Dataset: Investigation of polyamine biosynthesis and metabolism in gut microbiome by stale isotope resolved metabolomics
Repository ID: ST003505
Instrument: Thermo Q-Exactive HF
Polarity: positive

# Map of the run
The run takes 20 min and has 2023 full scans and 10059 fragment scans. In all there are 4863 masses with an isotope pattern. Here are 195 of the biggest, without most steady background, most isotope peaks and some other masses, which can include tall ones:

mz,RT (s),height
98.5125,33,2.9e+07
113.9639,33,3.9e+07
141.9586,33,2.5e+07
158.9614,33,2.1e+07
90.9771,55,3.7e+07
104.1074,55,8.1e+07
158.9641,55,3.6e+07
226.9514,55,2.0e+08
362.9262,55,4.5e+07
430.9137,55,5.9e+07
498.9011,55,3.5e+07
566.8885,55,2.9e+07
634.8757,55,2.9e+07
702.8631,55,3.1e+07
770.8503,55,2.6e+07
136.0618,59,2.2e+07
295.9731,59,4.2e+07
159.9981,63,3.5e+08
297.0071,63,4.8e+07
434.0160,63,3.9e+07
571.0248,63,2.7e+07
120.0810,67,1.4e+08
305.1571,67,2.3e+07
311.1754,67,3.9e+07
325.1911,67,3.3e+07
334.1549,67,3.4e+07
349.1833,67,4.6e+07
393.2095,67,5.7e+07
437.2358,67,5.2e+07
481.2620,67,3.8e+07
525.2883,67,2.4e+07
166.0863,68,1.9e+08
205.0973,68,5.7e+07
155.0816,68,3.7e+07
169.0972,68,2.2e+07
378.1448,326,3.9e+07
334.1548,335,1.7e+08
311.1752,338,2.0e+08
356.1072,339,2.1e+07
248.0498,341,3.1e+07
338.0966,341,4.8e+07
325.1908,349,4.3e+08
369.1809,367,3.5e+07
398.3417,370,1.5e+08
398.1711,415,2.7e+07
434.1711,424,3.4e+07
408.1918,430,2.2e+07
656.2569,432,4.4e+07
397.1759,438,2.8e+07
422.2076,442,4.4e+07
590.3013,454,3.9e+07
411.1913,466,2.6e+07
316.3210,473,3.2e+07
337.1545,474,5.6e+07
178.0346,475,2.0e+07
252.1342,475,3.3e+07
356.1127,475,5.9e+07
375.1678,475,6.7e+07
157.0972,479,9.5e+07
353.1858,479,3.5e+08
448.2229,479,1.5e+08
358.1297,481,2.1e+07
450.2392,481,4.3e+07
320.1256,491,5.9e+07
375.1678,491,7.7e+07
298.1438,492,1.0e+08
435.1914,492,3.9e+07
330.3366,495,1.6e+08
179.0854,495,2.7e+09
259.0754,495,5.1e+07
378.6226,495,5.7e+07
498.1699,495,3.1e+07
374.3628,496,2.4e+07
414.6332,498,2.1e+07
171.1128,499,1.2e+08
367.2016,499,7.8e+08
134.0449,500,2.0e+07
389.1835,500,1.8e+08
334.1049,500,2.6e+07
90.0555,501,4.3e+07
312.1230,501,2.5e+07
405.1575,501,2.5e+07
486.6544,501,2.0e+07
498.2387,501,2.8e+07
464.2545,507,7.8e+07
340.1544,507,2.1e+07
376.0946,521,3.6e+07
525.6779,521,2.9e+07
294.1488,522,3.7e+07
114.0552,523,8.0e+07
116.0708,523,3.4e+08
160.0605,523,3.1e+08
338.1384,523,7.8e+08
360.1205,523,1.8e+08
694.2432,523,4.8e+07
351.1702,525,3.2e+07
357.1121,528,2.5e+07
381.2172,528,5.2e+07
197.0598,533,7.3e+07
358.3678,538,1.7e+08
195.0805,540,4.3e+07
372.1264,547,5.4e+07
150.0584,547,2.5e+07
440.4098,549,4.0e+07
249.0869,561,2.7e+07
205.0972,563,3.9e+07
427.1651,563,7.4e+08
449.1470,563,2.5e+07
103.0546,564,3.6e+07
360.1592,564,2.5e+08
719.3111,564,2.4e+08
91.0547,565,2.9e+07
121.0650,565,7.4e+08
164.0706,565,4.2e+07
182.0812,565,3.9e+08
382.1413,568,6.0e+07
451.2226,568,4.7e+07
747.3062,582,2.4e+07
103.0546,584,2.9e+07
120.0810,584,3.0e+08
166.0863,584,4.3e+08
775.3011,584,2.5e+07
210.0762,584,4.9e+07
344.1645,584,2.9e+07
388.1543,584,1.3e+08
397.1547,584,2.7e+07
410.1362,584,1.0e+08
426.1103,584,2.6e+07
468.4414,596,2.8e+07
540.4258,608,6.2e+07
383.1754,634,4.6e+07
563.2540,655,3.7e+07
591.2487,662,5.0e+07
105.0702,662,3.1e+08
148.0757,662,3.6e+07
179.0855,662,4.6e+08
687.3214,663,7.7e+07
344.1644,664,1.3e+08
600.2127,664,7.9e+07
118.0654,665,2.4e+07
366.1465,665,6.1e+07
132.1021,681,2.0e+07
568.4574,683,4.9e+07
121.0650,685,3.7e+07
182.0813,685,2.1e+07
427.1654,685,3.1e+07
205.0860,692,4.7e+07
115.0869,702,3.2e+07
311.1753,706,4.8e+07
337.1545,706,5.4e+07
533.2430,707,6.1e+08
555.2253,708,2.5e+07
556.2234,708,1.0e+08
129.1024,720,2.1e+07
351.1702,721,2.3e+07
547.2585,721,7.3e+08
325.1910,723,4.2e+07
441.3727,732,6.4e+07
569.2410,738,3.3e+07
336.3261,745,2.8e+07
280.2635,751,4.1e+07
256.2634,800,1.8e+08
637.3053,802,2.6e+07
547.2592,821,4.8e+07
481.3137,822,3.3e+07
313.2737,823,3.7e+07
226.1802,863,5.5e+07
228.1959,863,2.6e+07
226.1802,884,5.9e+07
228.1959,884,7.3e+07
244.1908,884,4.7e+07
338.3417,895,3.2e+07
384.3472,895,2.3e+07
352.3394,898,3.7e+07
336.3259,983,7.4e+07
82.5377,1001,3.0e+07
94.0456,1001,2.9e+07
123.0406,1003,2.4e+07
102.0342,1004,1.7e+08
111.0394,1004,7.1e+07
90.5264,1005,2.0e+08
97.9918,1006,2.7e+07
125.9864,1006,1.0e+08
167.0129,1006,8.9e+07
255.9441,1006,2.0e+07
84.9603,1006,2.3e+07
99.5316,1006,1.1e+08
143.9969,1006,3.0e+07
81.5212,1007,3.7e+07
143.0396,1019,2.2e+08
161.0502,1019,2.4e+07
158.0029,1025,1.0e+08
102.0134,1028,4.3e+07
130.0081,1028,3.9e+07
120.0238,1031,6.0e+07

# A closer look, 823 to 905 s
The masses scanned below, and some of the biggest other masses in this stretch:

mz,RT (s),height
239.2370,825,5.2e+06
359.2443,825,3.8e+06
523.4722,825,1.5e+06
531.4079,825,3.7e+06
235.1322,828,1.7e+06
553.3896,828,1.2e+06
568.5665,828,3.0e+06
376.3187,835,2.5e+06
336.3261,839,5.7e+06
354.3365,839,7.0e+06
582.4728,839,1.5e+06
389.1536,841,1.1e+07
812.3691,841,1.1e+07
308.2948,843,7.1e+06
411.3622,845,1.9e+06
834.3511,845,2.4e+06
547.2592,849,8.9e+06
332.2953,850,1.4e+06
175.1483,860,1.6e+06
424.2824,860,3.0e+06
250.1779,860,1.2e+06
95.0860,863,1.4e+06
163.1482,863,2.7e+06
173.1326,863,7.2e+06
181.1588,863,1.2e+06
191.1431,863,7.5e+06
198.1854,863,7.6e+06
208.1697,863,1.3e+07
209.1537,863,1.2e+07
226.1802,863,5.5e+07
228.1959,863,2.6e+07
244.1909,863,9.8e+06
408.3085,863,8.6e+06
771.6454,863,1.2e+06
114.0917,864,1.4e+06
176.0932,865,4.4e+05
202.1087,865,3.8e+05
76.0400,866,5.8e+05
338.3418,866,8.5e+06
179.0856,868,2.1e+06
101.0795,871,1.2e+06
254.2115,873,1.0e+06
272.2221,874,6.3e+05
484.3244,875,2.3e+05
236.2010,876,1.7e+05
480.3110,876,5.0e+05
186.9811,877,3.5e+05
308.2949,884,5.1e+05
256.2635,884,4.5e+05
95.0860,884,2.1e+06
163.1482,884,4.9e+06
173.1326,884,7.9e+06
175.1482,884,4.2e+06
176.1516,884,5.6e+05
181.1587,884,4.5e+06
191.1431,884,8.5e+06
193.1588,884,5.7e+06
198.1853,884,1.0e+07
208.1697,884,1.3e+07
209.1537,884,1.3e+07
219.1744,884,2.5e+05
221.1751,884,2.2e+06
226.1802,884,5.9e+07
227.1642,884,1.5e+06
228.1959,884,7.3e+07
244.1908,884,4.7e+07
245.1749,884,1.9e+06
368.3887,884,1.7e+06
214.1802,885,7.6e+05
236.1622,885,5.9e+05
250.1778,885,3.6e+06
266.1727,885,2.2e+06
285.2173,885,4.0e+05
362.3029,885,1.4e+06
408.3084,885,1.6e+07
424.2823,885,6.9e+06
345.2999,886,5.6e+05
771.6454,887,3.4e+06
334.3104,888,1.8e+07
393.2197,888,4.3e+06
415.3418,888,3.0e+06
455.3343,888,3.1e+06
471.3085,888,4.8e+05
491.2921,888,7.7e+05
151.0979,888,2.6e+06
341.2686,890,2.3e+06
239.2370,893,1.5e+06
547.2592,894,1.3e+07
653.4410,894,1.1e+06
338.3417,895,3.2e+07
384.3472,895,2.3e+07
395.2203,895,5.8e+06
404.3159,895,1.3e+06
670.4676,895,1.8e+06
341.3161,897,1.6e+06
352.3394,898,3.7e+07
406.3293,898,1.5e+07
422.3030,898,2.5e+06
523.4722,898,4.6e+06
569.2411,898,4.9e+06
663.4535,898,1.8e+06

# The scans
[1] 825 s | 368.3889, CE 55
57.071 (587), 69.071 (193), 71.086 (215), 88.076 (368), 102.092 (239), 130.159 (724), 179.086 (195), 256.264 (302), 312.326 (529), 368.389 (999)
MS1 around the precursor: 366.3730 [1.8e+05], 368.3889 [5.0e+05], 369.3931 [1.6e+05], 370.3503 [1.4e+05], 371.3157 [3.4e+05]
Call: Tentatively N-dodecyldodecanamide, CCCCCCCCCCCCNC(=O)CCCCCCCCCCC or a related isomer (C24H49NO, [M+H]+). Estimated probability 0.51. Likely class: Fatty Acyls.
Assigned peaks: 57.071: C4H9+; 69.071: C5H9+; 71.086: C5H11+; 88.076: C4H10NO+; 102.092: C5H12NO+; 130.159: C8H20N+; 256.264: C16H34NO+ (C8H16 lost); 312.326: C20H42NO+ (C4H8 lost); 368.389: precursor

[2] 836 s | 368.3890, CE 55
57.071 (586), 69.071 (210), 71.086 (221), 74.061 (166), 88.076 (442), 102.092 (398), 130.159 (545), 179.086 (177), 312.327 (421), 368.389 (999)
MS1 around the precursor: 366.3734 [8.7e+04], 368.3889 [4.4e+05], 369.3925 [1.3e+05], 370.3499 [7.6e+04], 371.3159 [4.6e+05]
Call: Tentatively N-dodecyldodecanamide, CCCCCCCCCCCCNC(=O)CCCCCCCCCCC or a related isomer (C24H49NO, [M+H]+). Estimated probability 0.51. Likely class: Fatty Acyls.
Assigned peaks: 57.071: C4H9+; 69.071: C5H9+; 71.086: C5H11+; 74.061: C3H8NO+; 88.076: C4H10NO+; 102.092: C5H12NO+; 130.159: C8H20N+; 312.327: C20H42NO+ (C4H8 lost); 368.389: precursor

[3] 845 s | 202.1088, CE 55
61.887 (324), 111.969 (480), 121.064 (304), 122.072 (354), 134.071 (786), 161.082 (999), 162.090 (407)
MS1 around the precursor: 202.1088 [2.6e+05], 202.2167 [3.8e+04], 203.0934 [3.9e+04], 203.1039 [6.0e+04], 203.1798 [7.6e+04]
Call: Best ion formula, uncertain: C10H12N5+. Estimated probability 0.78.
Assigned peaks: 121.064: C6H7N3+•; 122.072: C6H8N3+ (C4H4N2 lost); 134.071: C7H8N3+ (C3H4N2 lost); 161.082: C8H9N4+ (C2H3N lost); 162.090: C8H10N4+•

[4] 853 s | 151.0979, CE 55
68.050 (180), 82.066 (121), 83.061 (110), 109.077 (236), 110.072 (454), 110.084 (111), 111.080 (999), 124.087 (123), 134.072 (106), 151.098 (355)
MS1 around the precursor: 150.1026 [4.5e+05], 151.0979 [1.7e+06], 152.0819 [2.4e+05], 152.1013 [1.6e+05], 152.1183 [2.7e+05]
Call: Ion formula C7H11N4+; adduct and structure open. Estimated probability 0.99.
Assigned peaks: 68.050: C4H6N+ (C3H5N3 lost); 82.066: C5H8N+ (C2H3N3 lost); 83.061: C4H7N2+ (C3H4N2 lost); 109.077: C6H9N2+ (CH2N2 lost); 110.072: C5H8N3+ (C2H3N lost); 124.087: C6H10N3+ (HCN lost); 134.072: C7H8N3+ (NH3 lost); 151.098: precursor

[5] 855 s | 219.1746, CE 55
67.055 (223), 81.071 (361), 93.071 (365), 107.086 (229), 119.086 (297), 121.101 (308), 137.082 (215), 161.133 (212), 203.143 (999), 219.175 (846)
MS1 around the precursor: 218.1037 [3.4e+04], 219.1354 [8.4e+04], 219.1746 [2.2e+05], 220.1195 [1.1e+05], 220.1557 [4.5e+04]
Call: Ion formula C15H23O+; adduct and structure open. Estimated probability 0.99.
Assigned peaks: 67.055: C5H7+ (C10H16O lost); 81.071: C6H9+ (C9H14O lost); 93.071: C7H9+ (C8H14O lost); 107.086: C8H11+ (C7H12O lost); 119.086: C9H11+ (C6H12O lost); 121.101: C9H13+ (C6H10O lost); 161.133: C12H17+ (C3H6O lost); 203.143: C14H19O+ (CH4 lost); 219.175: precursor

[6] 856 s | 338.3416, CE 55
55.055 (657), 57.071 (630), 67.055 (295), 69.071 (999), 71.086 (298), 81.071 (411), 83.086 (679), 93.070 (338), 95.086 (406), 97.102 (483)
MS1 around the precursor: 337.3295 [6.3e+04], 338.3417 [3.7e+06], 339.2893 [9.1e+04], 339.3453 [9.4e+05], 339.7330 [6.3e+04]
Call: Tentatively the lipid FA 22:1 amide (C22H43NO, [M+H]+). Estimated probability 0.56.
Assigned peaks: 55.055: C4H7+; 57.071: C4H9+; 67.055: C5H7+; 69.071: C5H9+; 71.086: C5H11+; 81.071: C6H9+; 83.086: C6H11+; 93.070: C7H9+; 95.086: C7H11+; 97.102: C7H13+

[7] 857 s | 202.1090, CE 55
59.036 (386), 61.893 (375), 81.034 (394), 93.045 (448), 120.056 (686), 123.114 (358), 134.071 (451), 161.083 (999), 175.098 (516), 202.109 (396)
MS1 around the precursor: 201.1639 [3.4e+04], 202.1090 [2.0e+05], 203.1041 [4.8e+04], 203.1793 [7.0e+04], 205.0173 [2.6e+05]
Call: Best ion formula, uncertain: C10H12N5+. Estimated probability 0.74.
Assigned peaks: 93.045: C5H5N2+ (C5H7N3 lost); 120.056: C6H6N3+ (C4H6N2 lost); 134.071: C7H8N3+ (C3H4N2 lost); 161.083: C8H9N4+ (C2H3N lost); 175.098: C9H11N4+ (HCN lost); 202.109: precursor

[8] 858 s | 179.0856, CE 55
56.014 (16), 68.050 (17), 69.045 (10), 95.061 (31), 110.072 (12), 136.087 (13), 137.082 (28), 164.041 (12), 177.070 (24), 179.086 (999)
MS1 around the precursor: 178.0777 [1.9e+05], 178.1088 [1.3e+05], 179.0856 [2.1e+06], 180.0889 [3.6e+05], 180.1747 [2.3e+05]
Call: Ion formula C14H11+; adduct and structure open. This scan alone may not settle the call.

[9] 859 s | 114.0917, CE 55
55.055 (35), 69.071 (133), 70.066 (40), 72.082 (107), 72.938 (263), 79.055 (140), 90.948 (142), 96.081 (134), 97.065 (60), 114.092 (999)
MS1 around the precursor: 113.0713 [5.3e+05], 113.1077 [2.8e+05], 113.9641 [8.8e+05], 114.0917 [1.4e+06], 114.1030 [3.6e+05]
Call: Ion formula C6H12NO+; adduct and structure open. Estimated probability 1.00. The spectrum may be mixed.
Assigned peaks: 55.055: C4H7+ (C2H5NO lost); 69.071: C5H9+ (CH3NO lost); 70.066: C4H8N+ (C2H4O lost); 72.082: C4H10N+ (C2H2O lost); 79.055: C6H7+ (H2O + NH3 lost); 96.081: C6H10N+ (H2O lost); 97.065: C6H9O+ (NH3 lost); 114.092: precursor

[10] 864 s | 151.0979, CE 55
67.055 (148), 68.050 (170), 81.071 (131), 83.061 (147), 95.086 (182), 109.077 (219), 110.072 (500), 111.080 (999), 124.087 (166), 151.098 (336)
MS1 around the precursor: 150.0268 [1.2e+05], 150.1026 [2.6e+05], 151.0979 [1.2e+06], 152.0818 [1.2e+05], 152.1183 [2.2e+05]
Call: Ion formula C7H11N4+; adduct and structure open. Estimated probability 0.99.
Assigned peaks: 67.055: C5H7+ (C2H4N4 lost); 68.050: C4H6N+ (C3H5N3 lost); 83.061: C4H7N2+ (C3H4N2 lost); 109.077: C6H9N2+ (CH2N2 lost); 110.072: C5H8N3+ (C2H3N lost); 124.087: C6H10N3+ (HCN lost); 151.098: precursor

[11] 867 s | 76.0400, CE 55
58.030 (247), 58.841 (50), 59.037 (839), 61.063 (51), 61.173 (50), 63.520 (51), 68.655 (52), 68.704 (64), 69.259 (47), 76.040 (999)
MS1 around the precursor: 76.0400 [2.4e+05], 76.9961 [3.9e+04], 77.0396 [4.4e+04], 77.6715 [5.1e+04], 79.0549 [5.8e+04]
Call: Best ion formula, uncertain: C2H6NO2+. Estimated probability 0.67.
Possible structures for C2H5NO2 [M+H]+ (probability): 0.11 N,N-dihydroxyethenamine, C=CN(O)O; 0.08 Glycine, NCC(=O)O; 0.06 Nitroethane, CC[N+](=O)[O-]; 0.05 2-hydroxyacetamide, NC(=O)CO; 0.04 Acetohydroxamic acid, CC(=O)NO; 0.66 none of these
Assigned peaks: 58.030: C2H4NO+ (H2O lost); 76.040: precursor

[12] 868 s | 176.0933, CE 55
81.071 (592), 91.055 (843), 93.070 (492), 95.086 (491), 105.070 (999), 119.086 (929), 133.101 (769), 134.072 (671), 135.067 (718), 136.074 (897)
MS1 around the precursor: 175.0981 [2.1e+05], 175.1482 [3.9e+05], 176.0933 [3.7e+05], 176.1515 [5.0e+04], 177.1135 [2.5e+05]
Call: Best ion formula, uncertain: C8H10N5+. Estimated probability 0.59.
Assigned peaks: 134.072: C7H8N3+ (CH2N2 lost); 135.067: C6H7N4+ (C2H3N lost); 136.074: C6H8N4+•

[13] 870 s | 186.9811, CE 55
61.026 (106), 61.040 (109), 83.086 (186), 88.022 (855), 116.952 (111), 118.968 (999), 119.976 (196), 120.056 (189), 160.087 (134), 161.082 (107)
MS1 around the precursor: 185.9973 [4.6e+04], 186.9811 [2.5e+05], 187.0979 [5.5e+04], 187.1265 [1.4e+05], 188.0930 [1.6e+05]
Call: Unknown.

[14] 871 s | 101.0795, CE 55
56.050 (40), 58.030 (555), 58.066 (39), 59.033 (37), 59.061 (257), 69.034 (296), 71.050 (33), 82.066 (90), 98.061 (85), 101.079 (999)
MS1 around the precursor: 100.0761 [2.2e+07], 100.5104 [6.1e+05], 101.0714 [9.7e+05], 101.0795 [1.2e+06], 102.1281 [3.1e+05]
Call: No confident match or formula. The spectrum may be mixed.

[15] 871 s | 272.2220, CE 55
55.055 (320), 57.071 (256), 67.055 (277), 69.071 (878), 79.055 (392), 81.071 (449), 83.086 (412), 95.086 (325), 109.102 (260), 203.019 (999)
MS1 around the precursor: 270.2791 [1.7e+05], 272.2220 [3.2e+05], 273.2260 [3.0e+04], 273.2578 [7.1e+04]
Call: Ion formula C15H30NO3+; adduct and structure open. Estimated probability 1.00.
Assigned peaks: 55.055: C4H7+; 57.071: C4H9+; 67.055: C5H7+; 69.071: C5H9+; 79.055: C6H7+; 81.071: C6H9+ (C9H21NO3 lost); 83.086: C6H11+ (C9H19NO3 lost); 95.086: C7H11+ (C8H19NO3 lost); 109.102: C8H13+ (C7H17NO3 lost)

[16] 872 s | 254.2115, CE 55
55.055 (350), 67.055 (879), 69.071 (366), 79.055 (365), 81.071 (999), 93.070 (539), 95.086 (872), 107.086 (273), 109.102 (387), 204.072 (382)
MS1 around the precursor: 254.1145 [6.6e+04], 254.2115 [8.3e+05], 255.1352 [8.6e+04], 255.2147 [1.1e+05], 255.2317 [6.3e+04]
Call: Ion formula C15H28NO2+; adduct and structure open. Estimated probability 0.99.
Assigned peaks: 55.055: C4H7+ (C11H21NO2 lost); 67.055: C5H7+ (C10H21NO2 lost); 69.071: C5H9+ (C10H19NO2 lost); 79.055: C6H7+ (C9H21NO2 lost); 81.071: C6H9+ (C9H19NO2 lost); 93.070: C7H9+ (C8H19NO2 lost); 95.086: C7H11+ (C8H17NO2 lost); 107.086: C8H11+ (C7H17NO2 lost); 109.102: C8H13+ (C7H15NO2 lost)

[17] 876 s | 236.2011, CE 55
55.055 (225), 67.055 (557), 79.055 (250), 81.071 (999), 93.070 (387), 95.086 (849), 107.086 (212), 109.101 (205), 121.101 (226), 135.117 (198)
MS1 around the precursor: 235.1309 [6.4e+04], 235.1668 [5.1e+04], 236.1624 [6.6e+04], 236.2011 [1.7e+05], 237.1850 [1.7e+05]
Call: Ion formula C15H26NO+; adduct and structure open. Estimated probability 0.95.
Assigned peaks: 55.055: C4H7+ (C11H19NO lost); 67.055: C5H7+ (C10H19NO lost); 79.055: C6H7+ (C9H19NO lost); 81.071: C6H9+ (C9H17NO lost); 93.070: C7H9+ (C8H17NO lost); 95.086: C7H11+ (C8H15NO lost); 107.086: C8H11+ (C7H15NO lost); 109.101: C8H13+ (C7H13NO lost); 121.101: C9H13+ (C6H13NO lost); 135.117: C10H15+ (C5H11NO lost)

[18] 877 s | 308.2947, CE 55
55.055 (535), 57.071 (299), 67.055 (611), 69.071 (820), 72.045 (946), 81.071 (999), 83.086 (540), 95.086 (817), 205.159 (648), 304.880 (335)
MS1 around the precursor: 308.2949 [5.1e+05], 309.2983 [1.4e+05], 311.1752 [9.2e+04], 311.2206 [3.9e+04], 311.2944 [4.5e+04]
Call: Tentatively the lipid FA 20:2 amide (C20H37NO, [M+H]+). Estimated probability 0.58.
Assigned peaks: 55.055: C4H7+; 57.071: C4H9+; 67.055: C5H7+; 69.071: C5H9+; 72.045: C3H6NO+; 81.071: C6H9+; 83.086: C6H11+; 95.086: C7H11+

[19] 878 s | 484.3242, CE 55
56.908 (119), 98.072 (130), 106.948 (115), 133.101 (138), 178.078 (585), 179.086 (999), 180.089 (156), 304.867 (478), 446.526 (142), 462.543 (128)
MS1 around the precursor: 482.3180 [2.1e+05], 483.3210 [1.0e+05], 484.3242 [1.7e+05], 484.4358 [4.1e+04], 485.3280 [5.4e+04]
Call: By mass alone: 133.101 C10H13+, 98.072 C4H8N3+.

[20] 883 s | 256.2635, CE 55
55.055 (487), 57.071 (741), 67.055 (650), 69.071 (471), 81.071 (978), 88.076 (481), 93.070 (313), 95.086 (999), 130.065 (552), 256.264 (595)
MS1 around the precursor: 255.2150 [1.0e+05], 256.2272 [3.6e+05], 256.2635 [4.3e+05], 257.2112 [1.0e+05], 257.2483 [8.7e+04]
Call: This mass peaks at the same time as that of scan 1, which has this ion among its fragments, so it may be a piece broken off in the ion source. From this scan alone: Tentatively Palmitamide, CCCCCCCCCCCCCCCC(N)=O or a related isomer (C16H33NO, [M+H]+). Estimated probability 0.58.
Possible structures (probability): 0.39 Palmitamide, CCCCCCCCCCCCCCCC(N)=O as [M+H]+; 0.04 hexadec-11-en-2-one, CCCCC=CCCCCCCCCC(C)=O as [M+NH4]+; 0.57 none of these
Assigned peaks: 55.055: C4H7+; 57.071: C4H9+ (C12H25NO lost); 67.055: C5H7+; 69.071: C5H9+ (C11H25NO lost); 81.071: C6H9+; 88.076: C4H10NO+ (C12H24 lost); 93.070: C7H9+; 95.086: C7H11+; 256.264: precursor

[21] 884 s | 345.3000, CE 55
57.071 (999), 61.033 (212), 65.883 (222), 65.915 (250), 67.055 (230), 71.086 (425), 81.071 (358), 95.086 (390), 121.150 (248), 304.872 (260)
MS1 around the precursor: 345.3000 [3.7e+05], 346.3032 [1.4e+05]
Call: Tentatively the lipid MG 17:0 (C20H40O4, [M+H]+). Estimated probability 0.63.
Assigned peaks: 57.071: C4H9+; 67.055: C5H7+; 71.086: C5H11+; 81.071: C6H9+; 95.086: C7H11+

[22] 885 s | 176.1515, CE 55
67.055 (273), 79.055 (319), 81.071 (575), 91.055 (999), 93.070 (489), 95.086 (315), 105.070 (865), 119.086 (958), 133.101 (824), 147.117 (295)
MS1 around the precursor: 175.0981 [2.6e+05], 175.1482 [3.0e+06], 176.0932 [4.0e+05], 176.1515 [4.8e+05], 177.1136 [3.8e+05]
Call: No annotation.

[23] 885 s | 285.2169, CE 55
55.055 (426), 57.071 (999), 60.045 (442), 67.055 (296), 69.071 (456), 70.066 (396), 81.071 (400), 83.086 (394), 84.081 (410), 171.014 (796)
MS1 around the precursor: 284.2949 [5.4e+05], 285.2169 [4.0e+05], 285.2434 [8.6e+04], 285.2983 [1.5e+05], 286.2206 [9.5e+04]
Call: Best ion formula, uncertain: C15H29N2O3+. This ion alone may not settle the call. Estimated probability 0.59.
Assigned peaks: 55.055: C4H7+; 57.071: C4H9+; 60.045: C2H6NO+; 67.055: C5H7+; 69.071: C5H9+; 70.066: C4H8N+; 81.071: C6H9+; 83.086: C6H11+; 84.081: C5H10N+

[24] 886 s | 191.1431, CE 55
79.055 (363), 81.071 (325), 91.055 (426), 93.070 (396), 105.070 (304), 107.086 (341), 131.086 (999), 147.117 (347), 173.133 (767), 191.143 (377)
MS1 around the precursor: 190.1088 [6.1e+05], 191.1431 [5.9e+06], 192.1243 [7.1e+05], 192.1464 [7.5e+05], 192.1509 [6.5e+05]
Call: Ion formula C13H19O+; adduct and structure open. Estimated probability 1.00.
Assigned peaks: 79.055: C6H7+ (C7H12O lost); 81.071: C6H9+ (C7H10O lost); 91.055: C7H7+ (C6H12O lost); 93.070: C7H9+ (C6H10O lost); 105.070: C8H9+ (C5H10O lost); 107.086: C8H11+ (C5H8O lost); 131.086: C10H11+ (C3H8O lost); 147.117: C11H15+ (C2H4O lost); 173.133: C13H17+ (H2O lost); 191.143: precursor

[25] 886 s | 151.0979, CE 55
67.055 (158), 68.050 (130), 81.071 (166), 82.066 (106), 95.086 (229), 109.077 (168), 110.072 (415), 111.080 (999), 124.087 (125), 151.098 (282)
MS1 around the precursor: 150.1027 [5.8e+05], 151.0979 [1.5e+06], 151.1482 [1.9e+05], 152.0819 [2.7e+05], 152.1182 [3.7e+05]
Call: Ion formula C7H11N4+; adduct and structure open. Estimated probability 0.99.
Assigned peaks: 67.055: C5H7+ (C2H4N4 lost); 68.050: C4H6N+ (C3H5N3 lost); 82.066: C5H8N+ (C2H3N3 lost); 109.077: C6H9N2+ (CH2N2 lost); 110.072: C5H8N3+ (C2H3N lost); 124.087: C6H10N3+ (HCN lost); 151.098: precursor

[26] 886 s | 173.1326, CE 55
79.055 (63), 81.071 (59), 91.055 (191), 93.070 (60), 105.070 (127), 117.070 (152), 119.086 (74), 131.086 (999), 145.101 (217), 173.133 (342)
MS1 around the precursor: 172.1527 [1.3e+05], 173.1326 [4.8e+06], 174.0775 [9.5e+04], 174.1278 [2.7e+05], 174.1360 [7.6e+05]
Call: Comes out with scan 24, and together they fit one molecule, C13H18O, as [M+H]+ there and [M+H-H2O]+ here. The ion is then C13H17+.
Assigned peaks: 79.055: C6H7+ (C7H10 lost); 81.071: C6H9+ (C7H8 lost); 91.055: C7H7+ (C6H10 lost); 93.070: C7H9+ (C6H8 lost); 105.070: C8H9+ (C5H8 lost); 117.070: C9H9+ (C4H8 lost); 119.086: C9H11+ (C4H6 lost); 131.086: C10H11+ (C3H6 lost); 145.101: C11H13+ (C2H4 lost); 173.133: precursor

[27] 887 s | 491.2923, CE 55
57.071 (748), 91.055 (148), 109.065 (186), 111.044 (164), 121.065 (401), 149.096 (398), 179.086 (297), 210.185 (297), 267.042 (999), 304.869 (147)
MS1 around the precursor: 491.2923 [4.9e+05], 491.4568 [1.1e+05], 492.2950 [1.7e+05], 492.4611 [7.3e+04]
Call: Ion C28H44O5P+, likely [M+H]+ of C28H43O5P; structure open. Estimated probability 0.91.
Assigned peaks: 57.071: C4H9+; 91.055: C7H7+; 109.065: C7H9O+; 111.044: C6H7O2+; 121.065: C8H9O+; 149.096: C10H13O+; 179.086: C14H11+; 267.042: C12H12O5P+

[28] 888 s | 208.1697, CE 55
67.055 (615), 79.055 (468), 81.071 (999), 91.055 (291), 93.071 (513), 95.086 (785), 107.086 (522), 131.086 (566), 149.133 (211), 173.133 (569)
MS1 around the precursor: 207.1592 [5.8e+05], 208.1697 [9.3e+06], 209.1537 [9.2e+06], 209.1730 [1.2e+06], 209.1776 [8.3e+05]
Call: Comes out with scan 24, and together they fit one molecule, C13H18O, as [M+H]+ there and [M+NH4]+ here. The ion is then C13H22NO+.
Assigned peaks: 67.055: C5H7+ (C8H15NO lost); 79.055: C6H7+ (C7H15NO lost); 81.071: C6H9+ (C7H13NO lost); 91.055: C7H7+ (C6H15NO lost); 93.071: C7H9+ (C6H13NO lost); 95.086: C7H11+ (C6H11NO lost); 107.086: C8H11+ (C5H11NO lost); 131.086: C10H11+; 149.133: C11H17+ (C2H5NO lost); 173.133: C13H17+ (H2O + NH3 lost)

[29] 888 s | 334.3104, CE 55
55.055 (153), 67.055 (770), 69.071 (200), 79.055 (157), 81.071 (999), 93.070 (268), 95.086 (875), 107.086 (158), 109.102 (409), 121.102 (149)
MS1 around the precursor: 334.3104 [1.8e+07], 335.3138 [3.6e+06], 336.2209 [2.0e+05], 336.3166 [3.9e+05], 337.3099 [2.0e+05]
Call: Ion formula C22H40NO+; adduct and structure open. Estimated probability 1.00.
Assigned peaks: 55.055: C4H7+; 67.055: C5H7+; 69.071: C5H9+; 79.055: C6H7+; 81.071: C6H9+; 93.070: C7H9+; 95.086: C7H11+; 107.086: C8H11+; 109.102: C8H13+; 121.102: C9H13+

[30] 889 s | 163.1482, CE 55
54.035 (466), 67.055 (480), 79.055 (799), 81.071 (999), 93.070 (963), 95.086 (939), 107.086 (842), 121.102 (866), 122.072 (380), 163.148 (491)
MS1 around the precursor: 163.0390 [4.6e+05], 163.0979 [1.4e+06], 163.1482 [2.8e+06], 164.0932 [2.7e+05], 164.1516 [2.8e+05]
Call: Ion formula C12H19+; adduct and structure open. Estimated probability 1.00.
Assigned peaks: 67.055: C5H7+ (C7H12 lost); 79.055: C6H7+ (C6H12 lost); 81.071: C6H9+ (C6H10 lost); 93.070: C7H9+ (C5H10 lost); 95.086: C7H11+ (C5H8 lost); 107.086: C8H11+ (C4H8 lost); 121.102: C9H13+ (C3H6 lost); 163.148: precursor

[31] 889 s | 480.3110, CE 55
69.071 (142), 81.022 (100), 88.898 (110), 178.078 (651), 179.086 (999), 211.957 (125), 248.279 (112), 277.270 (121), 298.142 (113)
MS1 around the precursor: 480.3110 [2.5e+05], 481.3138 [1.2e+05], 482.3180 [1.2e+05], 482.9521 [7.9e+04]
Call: Ion formula C30H42NO4+; adduct and structure open. Estimated probability 0.94.
Assigned peaks: 69.071: C5H9+; 178.078: C14H10+•; 179.086: C14H11+

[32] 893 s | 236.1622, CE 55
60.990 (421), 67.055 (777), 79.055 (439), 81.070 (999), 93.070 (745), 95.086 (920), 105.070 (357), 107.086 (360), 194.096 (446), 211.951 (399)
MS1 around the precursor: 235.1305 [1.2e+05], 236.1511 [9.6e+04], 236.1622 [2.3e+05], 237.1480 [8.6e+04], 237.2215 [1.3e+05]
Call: Ion formula C12H23NNaO2+; adduct and structure open. This ion alone may not settle the call. Estimated probability 0.94.
Assigned peaks: 67.055: C5H7+ (C7H16NNaO2 lost); 79.055: C6H7+; 81.070: C6H9+ (C6H14NNaO2 lost); 93.070: C7H9+; 95.086: C7H11+ (C5H12NNaO2 lost); 105.070: C8H9+; 107.086: C8H11+

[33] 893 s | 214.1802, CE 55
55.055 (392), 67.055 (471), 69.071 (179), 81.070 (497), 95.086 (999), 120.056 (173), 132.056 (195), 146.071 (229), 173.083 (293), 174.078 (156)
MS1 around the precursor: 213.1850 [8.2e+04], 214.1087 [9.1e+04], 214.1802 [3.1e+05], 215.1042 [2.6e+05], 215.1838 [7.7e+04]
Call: Ion formula C12H24NO2+; adduct and structure open. Estimated probability 0.96.
Assigned peaks: 55.055: C4H7+ (C8H17NO2 lost); 67.055: C5H7+ (C7H17NO2 lost); 69.071: C5H9+ (C7H15NO2 lost); 81.070: C6H9+ (C6H15NO2 lost); 95.086: C7H11+ (C5H13NO2 lost)

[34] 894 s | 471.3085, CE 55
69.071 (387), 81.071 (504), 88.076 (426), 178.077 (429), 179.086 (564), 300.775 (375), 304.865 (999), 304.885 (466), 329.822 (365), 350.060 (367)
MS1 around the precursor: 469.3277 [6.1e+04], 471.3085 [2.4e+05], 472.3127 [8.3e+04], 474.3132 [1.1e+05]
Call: Best ion formula, uncertain: C24H48KO6+. This ion alone may not settle the call. Some main peaks are unassigned, so the spectrum may be mixed.

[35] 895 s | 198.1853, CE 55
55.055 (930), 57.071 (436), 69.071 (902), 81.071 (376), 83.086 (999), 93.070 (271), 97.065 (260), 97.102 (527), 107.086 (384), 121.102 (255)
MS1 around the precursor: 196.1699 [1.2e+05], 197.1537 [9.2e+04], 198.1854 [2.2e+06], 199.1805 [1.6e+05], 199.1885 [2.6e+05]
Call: Likely Azacyclotridecan-2-one, O=C1CCCCCCCCCCCN1 (C12H23NO, [M+H]+). Estimated probability 0.76.
Possible structures for C12H23NO [M+H]+ (probability): 0.76 Azacyclotridecan-2-one, O=C1CCCCCCCCCCCN1; 0.24 none of these
Assigned peaks: 55.055: C4H7+ (C8H17NO lost); 57.071: C4H9+ (C8H15NO lost); 69.071: C5H9+ (C7H15NO lost); 81.071: C6H9+ (C6H15NO lost); 83.086: C6H11+ (C6H13NO lost); 93.070: C7H9+; 97.065: C6H9O+ (C6H15N lost); 97.102: C7H13+ (C5H11NO lost); 107.086: C8H11+; 121.102: C9H13+

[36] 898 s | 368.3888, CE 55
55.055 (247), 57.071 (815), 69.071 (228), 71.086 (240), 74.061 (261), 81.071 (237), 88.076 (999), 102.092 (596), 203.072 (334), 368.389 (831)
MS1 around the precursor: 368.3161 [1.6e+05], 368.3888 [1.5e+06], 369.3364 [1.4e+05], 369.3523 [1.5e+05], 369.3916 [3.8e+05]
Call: Tentatively tetracosanamide, CCCCCCCCCCCCCCCCCCCCCCCC(N)=O or a related isomer (C24H49NO, [M+H]+). Estimated probability 0.52. Likely class: Fatty Acyls.
Possible structures for C24H49NO [M+H]+ (probability): 0.38 tetracosanamide, CCCCCCCCCCCCCCCCCCCCCCCC(N)=O; 0.62 none of these
Assigned peaks: 55.055: C4H7+; 57.071: C4H9+; 69.071: C5H9+; 71.086: C5H11+; 74.061: C3H8NO+; 81.071: C6H9+; 88.076: C4H10NO+; 102.092: C5H12NO+; 368.389: precursor

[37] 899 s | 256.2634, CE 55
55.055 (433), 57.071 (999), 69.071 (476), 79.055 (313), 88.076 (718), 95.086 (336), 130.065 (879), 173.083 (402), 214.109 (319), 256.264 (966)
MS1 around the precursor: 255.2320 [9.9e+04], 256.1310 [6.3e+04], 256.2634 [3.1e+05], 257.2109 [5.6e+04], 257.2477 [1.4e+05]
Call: This mass peaks at the same time as that of scan 1, whose fragments include this mass, so it may be a piece broken off in the ion source. Without that clue: Best ion formula, uncertain: C16H34NO+.

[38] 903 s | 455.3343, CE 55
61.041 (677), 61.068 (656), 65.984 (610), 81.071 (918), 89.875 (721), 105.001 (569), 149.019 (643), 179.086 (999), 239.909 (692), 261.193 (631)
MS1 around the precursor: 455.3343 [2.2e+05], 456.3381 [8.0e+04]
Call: Best ion formula, uncertain: C24H48NaO6+. This ion alone may not settle the call. Some main peaks are unassigned, so the spectrum may be mixed.

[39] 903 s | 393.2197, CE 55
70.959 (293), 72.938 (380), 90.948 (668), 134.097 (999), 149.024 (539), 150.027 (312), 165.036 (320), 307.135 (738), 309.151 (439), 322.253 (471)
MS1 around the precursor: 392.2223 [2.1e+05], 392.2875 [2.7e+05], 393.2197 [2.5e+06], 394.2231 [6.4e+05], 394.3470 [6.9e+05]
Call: By mass alone: 149.024 C8H5O3+, 134.097 C9H12N+. Possible markers: 149.024 (phthalate).

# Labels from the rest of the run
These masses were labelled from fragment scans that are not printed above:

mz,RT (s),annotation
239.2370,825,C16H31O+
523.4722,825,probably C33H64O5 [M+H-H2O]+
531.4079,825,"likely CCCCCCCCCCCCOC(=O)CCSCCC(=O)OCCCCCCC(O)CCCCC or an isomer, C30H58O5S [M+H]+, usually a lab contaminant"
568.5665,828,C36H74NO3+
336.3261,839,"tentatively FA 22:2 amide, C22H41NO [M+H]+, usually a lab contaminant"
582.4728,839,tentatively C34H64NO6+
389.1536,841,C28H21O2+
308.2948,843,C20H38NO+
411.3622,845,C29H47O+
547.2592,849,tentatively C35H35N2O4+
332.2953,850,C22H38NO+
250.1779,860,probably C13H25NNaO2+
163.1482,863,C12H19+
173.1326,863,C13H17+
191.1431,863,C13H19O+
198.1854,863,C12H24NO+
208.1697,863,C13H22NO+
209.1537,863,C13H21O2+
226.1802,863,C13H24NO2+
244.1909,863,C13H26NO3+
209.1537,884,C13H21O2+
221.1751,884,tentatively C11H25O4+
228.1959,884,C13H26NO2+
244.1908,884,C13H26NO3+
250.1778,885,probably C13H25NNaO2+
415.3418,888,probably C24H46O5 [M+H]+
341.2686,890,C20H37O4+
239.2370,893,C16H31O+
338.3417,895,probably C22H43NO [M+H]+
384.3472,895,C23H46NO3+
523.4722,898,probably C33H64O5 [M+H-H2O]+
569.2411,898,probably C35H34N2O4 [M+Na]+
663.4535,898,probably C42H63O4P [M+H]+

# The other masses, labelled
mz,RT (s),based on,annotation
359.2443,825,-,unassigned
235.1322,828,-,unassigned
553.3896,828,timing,"probably [M+Na]+ of the molecule that gives 531.4079 (likely CCCCCCCCCCCCOC(=O)CCSCCC(=O)OCCCCCCC(O)CCCCC or an isomer), usually a lab contaminant"
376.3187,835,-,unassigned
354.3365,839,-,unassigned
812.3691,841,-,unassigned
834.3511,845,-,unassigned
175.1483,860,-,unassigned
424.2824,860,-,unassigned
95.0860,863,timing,"probably an in-source fragment of the molecule that gives 338.3418 (tentatively FA 22:1 amide), usually a lab contaminant"
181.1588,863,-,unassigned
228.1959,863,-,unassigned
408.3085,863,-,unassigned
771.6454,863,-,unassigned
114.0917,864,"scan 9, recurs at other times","C6H12NO+ (the spectrum may be mixed) (perhaps background, or a peak's tail)"
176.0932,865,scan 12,tentatively C8H10N5+
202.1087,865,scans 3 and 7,tentatively C10H12N5+
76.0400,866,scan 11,tentatively C2H6NO2+
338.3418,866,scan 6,"tentatively FA 22:1 amide, C22H43NO [M+H]+, usually a lab contaminant"
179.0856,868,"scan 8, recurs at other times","probably C14H11+ (perhaps background, or a peak's tail)"
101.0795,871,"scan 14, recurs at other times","unassigned (perhaps background, or a peak's tail)"
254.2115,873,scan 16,C15H28NO2+
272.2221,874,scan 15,C15H30NO3+
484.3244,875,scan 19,unassigned
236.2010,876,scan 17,C15H26NO+
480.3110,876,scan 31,C30H42NO4+
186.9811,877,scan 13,unassigned
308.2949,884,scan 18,"tentatively FA 20:2 amide, C20H37NO [M+H]+"
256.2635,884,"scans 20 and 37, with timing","tentatively Palmitamide or an isomer, C16H33NO [M+H]+, usually a lab contaminant, though it may just be an in-source fragment of the molecule that gives 368.3887 (tentatively N-dodecyldodecanamide or an isomer), usually a lab contaminant"
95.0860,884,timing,probably an in-source fragment of the molecule that gives 334.3104 (C22H40NO+)
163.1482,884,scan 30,C12H19+
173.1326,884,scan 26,C13H17+
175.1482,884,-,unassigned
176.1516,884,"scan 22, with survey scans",probably an isotope peak of 175.1482
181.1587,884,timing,"probably [M+H-NH3]+ of the molecule that gives 198.1853 (likely Azacyclotridecan-2-one), usually a lab contaminant"
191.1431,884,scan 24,C13H19O+
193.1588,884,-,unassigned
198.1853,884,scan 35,"likely Azacyclotridecan-2-one, C12H23NO [M+H]+, usually a lab contaminant"
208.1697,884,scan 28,C13H22NO+
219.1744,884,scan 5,C15H23O+
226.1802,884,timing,probably [M+H-H2O]+ of the molecule that gives 244.1908 (C13H25NO3)
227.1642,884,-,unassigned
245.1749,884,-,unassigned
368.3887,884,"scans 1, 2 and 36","tentatively N-dodecyldodecanamide or an isomer, C24H49NO [M+H]+, usually a lab contaminant"
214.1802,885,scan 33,C12H24NO2+
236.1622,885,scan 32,probably C12H23NNaO2+
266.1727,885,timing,probably [M+Na]+ of the molecule that gives 244.1908 (C13H25NO3)
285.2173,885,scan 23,tentatively C15H29N2O3+
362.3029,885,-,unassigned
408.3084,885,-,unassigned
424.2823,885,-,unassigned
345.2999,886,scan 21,"tentatively MG 17:0, C20H40O4 [M+H]+"
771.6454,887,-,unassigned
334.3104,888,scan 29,C22H40NO+
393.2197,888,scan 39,unassigned
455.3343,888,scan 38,tentatively C24H48NaO6+ (the spectrum may be mixed)
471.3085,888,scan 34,tentatively C24H48KO6+ (the spectrum may be mixed)
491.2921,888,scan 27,probably C28H43O5P [M+H]+
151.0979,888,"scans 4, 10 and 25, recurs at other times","C7H11N4+ (perhaps background, or a peak's tail)"
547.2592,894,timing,probably [M+H]+ of the molecule that gives 569.2411 (C35H34N2O4)
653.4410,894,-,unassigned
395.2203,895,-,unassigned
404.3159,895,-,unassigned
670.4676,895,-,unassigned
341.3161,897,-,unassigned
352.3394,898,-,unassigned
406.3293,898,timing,probably [M+Na]+ of the molecule that gives 384.3472 (C23H45NO3)
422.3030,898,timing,probably [M+K]+ of the molecule that gives 384.3472 (C23H45NO3)

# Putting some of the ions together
- At 825 s, 2 masses probably come from one molecule, likely CCCCCCCCCCCCOC(=O)CCSCCC(=O)OCCCCCCC(O)CCCCC or an isomer (C30H58O5S), usually a lab contaminant: 531.4079 [M+H]+ and 553.3896 [M+Na]+.
- At 866 s, 2 masses probably come from one molecule, tentatively FA 22:1 amide (C22H43NO), usually a lab contaminant: 338.3418 [M+H]+ and 95.0860 fragment.
- At 884 s, 2 masses probably come from one molecule, likely Azacyclotridecan-2-one (C12H23NO), usually a lab contaminant: 198.1853 [M+H]+ and 181.1587 [M+H-NH3]+.
- At 884 s, 3 masses probably come from one molecule, C13H25NO3: 244.1908 [M+H]+, 266.1727 [M+Na]+ and 226.1802 [M+H-H2O]+.
- At 895 s, 3 masses probably come from one molecule, C23H45NO3: 384.3472 [M+H]+, 406.3293 [M+Na]+ and 422.3030 [M+K]+.
- At 898 s, 2 masses probably come from one molecule, C35H34N2O4: 569.2411 [M+Na]+ and 547.2592 [M+H]+.